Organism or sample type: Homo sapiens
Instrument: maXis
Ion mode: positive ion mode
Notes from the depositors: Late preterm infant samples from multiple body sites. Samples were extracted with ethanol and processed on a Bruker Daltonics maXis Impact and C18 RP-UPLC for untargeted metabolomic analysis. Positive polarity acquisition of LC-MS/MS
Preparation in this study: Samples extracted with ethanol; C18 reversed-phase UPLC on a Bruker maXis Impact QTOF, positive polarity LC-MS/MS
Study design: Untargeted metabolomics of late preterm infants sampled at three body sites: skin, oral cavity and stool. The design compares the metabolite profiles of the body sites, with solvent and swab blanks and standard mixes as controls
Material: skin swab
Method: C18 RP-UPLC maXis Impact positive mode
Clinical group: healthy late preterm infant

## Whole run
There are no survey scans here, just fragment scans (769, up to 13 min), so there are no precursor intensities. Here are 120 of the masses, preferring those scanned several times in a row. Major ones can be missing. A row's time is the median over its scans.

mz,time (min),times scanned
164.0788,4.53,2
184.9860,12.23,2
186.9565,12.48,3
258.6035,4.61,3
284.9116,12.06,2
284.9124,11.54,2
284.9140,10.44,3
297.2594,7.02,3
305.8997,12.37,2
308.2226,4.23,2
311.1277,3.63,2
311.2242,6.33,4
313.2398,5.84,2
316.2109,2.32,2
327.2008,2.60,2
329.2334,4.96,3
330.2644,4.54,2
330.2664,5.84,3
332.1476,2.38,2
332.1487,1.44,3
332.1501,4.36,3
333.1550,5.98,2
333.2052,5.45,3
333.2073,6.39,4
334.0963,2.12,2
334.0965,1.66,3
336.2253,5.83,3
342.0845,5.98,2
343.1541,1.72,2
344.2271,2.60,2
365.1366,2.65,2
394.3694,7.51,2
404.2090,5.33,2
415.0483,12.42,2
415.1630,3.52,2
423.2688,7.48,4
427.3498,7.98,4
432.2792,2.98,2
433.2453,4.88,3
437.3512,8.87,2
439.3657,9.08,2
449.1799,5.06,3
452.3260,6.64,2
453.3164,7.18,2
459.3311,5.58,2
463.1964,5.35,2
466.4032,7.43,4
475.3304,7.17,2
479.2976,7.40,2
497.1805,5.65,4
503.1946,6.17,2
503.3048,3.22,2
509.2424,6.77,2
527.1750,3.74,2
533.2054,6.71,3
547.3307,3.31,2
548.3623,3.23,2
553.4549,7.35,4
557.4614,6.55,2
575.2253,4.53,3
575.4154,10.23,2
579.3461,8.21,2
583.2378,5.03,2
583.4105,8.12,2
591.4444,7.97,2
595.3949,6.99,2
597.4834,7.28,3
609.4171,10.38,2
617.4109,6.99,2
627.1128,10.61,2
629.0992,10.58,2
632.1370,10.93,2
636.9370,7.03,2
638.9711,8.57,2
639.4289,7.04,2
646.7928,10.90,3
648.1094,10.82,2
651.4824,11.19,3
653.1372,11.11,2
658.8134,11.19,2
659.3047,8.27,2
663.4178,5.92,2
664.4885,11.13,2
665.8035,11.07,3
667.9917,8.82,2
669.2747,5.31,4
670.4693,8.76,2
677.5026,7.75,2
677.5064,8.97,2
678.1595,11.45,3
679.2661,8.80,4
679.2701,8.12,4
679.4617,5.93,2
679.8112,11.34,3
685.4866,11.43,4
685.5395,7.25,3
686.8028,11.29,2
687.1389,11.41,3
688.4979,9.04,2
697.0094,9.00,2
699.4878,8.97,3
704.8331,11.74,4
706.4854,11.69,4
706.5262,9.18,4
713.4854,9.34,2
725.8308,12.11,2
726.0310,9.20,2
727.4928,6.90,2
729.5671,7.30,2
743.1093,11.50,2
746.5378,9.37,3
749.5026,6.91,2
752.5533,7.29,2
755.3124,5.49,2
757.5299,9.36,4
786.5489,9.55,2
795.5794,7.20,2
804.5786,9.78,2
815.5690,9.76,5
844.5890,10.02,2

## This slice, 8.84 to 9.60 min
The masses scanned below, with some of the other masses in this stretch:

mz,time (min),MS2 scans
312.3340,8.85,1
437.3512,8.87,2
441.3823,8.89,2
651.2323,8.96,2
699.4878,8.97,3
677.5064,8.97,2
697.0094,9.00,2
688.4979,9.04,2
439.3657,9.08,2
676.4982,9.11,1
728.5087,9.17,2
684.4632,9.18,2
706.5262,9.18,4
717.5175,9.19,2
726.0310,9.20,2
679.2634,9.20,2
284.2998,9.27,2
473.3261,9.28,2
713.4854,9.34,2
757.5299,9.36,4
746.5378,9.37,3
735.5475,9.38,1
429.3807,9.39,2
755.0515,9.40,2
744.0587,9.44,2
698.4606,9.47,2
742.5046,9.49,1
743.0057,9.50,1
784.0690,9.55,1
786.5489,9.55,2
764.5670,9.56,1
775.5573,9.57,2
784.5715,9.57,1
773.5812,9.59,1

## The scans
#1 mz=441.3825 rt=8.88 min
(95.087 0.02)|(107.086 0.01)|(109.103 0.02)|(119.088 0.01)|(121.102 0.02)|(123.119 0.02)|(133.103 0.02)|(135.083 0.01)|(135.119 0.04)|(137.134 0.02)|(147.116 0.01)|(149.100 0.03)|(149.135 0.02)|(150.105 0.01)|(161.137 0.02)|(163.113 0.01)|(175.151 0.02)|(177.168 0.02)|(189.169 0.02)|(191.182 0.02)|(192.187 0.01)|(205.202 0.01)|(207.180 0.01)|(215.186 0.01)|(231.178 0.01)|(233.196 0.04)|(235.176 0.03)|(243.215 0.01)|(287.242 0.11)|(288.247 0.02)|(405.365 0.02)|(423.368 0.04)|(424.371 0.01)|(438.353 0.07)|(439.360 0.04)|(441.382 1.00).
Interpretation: By mass alone: 137.134 C10H17+, 135.119 C10H15+, 123.119 C9H15+, 121.102 C9H13+, 95.087 C7H11+. No formula scored well. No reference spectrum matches.

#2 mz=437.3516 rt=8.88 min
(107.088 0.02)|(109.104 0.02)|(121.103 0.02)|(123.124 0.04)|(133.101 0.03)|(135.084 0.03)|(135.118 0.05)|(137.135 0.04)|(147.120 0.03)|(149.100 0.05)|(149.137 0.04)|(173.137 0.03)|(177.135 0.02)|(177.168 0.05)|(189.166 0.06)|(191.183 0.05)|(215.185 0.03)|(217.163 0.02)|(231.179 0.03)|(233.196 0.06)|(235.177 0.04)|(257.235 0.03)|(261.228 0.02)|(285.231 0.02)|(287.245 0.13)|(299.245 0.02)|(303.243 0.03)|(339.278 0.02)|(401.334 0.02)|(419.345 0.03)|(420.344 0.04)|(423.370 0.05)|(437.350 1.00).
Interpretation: Mass differences fit H2O to 419.345, 2 H2O to 401.334. By mass alone: 135.118 C10H15+, 121.103 C9H13+. No formula scored well. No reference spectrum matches.

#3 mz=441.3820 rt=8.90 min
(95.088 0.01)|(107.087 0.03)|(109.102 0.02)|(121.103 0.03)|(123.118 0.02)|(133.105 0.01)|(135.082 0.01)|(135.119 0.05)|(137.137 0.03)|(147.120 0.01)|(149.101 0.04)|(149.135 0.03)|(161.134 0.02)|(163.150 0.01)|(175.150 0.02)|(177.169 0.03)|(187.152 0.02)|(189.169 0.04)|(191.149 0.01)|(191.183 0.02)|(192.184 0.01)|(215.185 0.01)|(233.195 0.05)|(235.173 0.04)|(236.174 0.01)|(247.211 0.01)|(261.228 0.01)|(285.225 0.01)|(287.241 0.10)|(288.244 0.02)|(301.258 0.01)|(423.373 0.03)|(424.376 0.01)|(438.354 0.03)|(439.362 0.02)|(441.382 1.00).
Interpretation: Mass differences fit H2O to 423.373. By mass alone: 163.150 C12H19+, 135.119 C10H15+, 123.118 C9H15+, 121.103 C9H13+, 109.102 C8H13+, 107.087 C8H11+, 95.088 C7H11+. Formula candidates: C24H49N4O3+, score 0.10. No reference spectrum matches.

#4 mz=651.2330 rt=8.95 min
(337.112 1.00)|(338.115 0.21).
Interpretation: Formula candidates: C31H39O15+, score 0.16. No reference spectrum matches.

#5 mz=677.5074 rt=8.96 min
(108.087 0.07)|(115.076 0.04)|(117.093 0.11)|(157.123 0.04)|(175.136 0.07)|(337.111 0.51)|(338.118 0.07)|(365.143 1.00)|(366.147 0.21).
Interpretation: Best ion formula, uncertain: C37H70N2NaO7+. A better scan would help confirm this.

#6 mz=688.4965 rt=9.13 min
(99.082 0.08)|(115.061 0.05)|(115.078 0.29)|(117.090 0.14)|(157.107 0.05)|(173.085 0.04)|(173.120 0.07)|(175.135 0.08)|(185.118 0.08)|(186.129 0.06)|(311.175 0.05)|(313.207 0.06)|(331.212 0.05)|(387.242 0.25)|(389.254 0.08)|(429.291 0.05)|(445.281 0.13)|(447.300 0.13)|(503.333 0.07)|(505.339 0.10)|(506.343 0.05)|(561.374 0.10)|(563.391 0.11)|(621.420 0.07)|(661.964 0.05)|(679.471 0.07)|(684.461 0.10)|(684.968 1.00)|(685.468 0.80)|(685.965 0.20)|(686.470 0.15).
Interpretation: Best ion formula, uncertain: C37H70NO10+. This ion alone may not settle the call. Some main peaks are unassigned, so the spectrum may be mixed.

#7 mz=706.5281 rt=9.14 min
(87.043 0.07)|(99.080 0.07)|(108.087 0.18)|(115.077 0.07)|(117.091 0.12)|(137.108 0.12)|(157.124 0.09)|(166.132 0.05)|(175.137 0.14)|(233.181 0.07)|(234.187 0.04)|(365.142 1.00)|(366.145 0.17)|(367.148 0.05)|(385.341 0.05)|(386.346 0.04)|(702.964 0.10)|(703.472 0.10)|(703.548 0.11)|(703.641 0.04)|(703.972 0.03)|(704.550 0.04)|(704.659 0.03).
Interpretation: By mass alone: 137.108 C8H13N2+, 115.077 C6H11O2+, 87.043 C4H7O2+. No formula scored well. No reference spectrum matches.

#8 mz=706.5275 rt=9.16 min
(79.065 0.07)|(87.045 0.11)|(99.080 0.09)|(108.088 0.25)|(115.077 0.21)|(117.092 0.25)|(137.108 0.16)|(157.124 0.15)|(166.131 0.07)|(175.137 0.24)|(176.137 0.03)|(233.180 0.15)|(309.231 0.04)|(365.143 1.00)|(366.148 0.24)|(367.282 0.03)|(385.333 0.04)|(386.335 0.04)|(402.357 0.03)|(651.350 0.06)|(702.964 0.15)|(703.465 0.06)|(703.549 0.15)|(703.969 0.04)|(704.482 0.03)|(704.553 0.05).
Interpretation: By mass alone: 137.108 C8H13N2+, 87.045 C4H7O2+. No formula scored well. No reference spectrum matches.

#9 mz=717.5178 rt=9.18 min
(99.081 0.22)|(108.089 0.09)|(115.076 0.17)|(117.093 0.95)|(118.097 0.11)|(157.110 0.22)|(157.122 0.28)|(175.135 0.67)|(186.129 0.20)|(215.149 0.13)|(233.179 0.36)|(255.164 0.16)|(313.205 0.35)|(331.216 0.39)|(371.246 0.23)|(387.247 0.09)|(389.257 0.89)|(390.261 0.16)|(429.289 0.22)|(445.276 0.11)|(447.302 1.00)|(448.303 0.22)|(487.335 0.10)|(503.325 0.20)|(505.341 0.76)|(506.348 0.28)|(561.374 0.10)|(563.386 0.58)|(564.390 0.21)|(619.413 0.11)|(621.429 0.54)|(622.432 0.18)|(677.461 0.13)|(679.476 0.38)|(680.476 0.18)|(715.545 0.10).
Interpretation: By mass alone: 117.093 C6H13O2+. No formula scored well. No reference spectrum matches.

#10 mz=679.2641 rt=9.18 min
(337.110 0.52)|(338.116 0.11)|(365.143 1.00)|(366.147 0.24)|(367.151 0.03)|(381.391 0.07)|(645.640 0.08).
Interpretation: Formula candidates: C33H43O15+, score 0.28. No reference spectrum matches.

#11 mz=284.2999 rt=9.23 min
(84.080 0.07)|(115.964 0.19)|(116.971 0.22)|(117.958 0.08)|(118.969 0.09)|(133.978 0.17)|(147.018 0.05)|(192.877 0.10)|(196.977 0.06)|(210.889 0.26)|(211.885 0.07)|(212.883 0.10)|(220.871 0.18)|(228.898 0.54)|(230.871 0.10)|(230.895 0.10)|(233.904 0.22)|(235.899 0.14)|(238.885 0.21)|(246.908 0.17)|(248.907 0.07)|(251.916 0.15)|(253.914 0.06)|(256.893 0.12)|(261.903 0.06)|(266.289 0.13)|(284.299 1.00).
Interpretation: Likely inorganic or metal-containing ion.

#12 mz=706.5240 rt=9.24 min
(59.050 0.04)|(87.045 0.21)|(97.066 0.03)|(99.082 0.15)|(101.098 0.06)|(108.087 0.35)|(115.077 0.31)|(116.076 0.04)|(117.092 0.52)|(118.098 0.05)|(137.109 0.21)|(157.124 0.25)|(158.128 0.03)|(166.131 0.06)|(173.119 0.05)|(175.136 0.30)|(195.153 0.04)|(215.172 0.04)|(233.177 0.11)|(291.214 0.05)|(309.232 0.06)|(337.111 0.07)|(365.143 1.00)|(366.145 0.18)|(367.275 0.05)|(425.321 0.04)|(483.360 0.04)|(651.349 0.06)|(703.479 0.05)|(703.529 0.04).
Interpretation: By mass alone: 157.124 C9H17O2+, 137.109 C8H13N2+, 87.045 C4H7O2+. No formula scored well. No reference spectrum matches.

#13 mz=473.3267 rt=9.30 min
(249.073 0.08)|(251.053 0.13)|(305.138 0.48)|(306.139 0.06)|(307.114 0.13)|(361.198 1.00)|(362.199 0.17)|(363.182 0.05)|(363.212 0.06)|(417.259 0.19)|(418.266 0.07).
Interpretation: No formula scored well. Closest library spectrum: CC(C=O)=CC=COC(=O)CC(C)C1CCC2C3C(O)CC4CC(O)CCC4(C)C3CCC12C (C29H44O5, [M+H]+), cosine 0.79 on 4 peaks; too weak to name it.

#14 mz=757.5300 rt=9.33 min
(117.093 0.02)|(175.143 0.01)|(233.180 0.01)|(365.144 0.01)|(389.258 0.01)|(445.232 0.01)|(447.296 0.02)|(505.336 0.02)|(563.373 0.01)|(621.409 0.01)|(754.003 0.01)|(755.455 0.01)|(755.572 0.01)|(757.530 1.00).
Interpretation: Best ion formula, uncertain: C42H75N2NaO6P+. This ion alone may not settle the call.
Fragment ions:
  757.530: C42H75N2NaO6P+ precursor
  175.143: C8H19N2O2+
  117.093: C6H13O2+

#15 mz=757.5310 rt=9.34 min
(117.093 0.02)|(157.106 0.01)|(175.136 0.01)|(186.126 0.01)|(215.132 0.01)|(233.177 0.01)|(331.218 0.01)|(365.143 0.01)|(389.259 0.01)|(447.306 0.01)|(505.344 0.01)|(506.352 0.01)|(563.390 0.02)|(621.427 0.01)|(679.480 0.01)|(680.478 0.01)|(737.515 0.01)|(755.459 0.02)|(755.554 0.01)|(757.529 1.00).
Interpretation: Best ion formula, uncertain: C42H75N2NaO6P+. This ion alone may not settle the call.
Fragment ions:
  757.529: C42H75N2NaO6P+ precursor
  679.480: C36H69N2NaO6P+ (loss of C6H6)
  117.093: C6H13O2+

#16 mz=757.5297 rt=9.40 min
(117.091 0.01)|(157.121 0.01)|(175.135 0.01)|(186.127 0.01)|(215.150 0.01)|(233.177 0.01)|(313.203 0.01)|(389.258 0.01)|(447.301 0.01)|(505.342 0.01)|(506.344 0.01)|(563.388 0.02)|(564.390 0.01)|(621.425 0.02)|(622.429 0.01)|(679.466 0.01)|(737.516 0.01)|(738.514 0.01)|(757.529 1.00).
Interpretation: Best ion formula, uncertain: C42H75N2NaO6P+. This ion alone may not settle the call.
Fragment ions:
  757.529: C42H75N2NaO6P+ precursor
  215.150: C12H20N2Na+
  117.091: C6H13O2+

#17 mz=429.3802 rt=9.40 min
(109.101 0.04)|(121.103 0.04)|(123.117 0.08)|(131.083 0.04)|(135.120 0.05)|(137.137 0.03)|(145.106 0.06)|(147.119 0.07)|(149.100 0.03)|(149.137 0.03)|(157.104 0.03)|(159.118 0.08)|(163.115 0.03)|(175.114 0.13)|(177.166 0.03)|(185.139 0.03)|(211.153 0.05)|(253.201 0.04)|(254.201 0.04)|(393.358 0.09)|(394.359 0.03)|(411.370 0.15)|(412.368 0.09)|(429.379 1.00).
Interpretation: Mass differences fit H2O to 411.370, 2 H2O to 393.358. By mass alone: 121.103 C9H13+. No formula scored well. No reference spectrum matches.

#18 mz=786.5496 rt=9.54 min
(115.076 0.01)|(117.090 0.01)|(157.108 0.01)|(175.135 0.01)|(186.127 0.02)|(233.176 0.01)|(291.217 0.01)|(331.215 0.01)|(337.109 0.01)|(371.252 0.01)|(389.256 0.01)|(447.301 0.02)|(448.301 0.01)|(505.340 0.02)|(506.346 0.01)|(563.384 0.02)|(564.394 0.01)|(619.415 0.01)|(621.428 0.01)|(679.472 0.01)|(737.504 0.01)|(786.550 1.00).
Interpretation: A weak lead: PC O-36:6, C44H78NO7P, [M+Na]+. This ion alone may not settle the call.
Fragment ions:
  786.550: C44H78NNaO7P+ precursor
  233.176: C12H25O4+
  175.135: C9H19O3+
  117.090: C6H13O2+
  115.076: C6H11O2+

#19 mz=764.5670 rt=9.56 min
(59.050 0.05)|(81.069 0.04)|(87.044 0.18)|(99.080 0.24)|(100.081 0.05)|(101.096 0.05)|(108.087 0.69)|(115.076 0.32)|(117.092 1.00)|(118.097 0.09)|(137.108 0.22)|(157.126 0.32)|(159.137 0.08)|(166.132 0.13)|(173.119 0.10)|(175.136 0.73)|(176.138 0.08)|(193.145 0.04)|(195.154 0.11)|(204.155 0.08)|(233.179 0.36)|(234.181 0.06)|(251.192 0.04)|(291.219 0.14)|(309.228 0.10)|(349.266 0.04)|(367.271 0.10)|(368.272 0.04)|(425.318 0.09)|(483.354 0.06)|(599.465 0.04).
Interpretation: Elutes with scan 18, and the two masses fit one molecule, C44H78NO7P, as [M+Na]+ there and [M+H]+ here. A weak lead: PC O-36:6, C44H78NO7P, [M+H]+. A better scan would help confirm this.
Fragment ions:
  425.318: C25H46O3P+
  193.145: C9H21O4+
  159.137: C9H19O2+
  117.092: C6H13O2+
  115.076: C6H11O2+
  101.096: C6H13O+
  99.080: C6H11O+
  87.044: C4H7O2+
  81.069: C6H9+
  59.050: C3H7O+

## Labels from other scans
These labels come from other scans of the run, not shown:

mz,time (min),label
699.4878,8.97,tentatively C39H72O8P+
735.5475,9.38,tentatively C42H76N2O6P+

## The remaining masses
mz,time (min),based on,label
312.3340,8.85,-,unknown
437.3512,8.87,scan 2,unknown
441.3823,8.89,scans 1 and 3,unknown
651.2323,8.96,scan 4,unknown
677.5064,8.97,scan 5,tentatively C37H70N2NaO7+
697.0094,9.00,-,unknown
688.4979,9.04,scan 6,tentatively C37H70NO10+ (the spectrum may be mixed)
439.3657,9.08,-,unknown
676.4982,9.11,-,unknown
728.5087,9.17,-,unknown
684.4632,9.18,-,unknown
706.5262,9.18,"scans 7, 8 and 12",unknown
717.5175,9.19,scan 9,unknown
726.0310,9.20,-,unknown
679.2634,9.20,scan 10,unknown
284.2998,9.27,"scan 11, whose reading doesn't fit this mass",unknown
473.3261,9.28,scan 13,unknown
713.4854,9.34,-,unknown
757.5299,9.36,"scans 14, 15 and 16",tentatively C42H75N2NaO6P+
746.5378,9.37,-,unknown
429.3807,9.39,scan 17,unknown
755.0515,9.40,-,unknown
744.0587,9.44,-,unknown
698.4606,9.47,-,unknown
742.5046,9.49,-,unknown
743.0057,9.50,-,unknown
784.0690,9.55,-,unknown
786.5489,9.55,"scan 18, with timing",probably [M+Na]+ of the molecule that gives 764.5670 (tentatively PC O-36:6)
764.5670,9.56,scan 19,"tentatively PC O-36:6, C44H78NO7P [M+H]+"
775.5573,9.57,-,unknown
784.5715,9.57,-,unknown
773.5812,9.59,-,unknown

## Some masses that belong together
- At 9.56 min, 2 masses probably come from one molecule, tentatively PC O-36:6 (C44H78NO7P): 764.5670 [M+H]+ and 786.5489 [M+Na]+.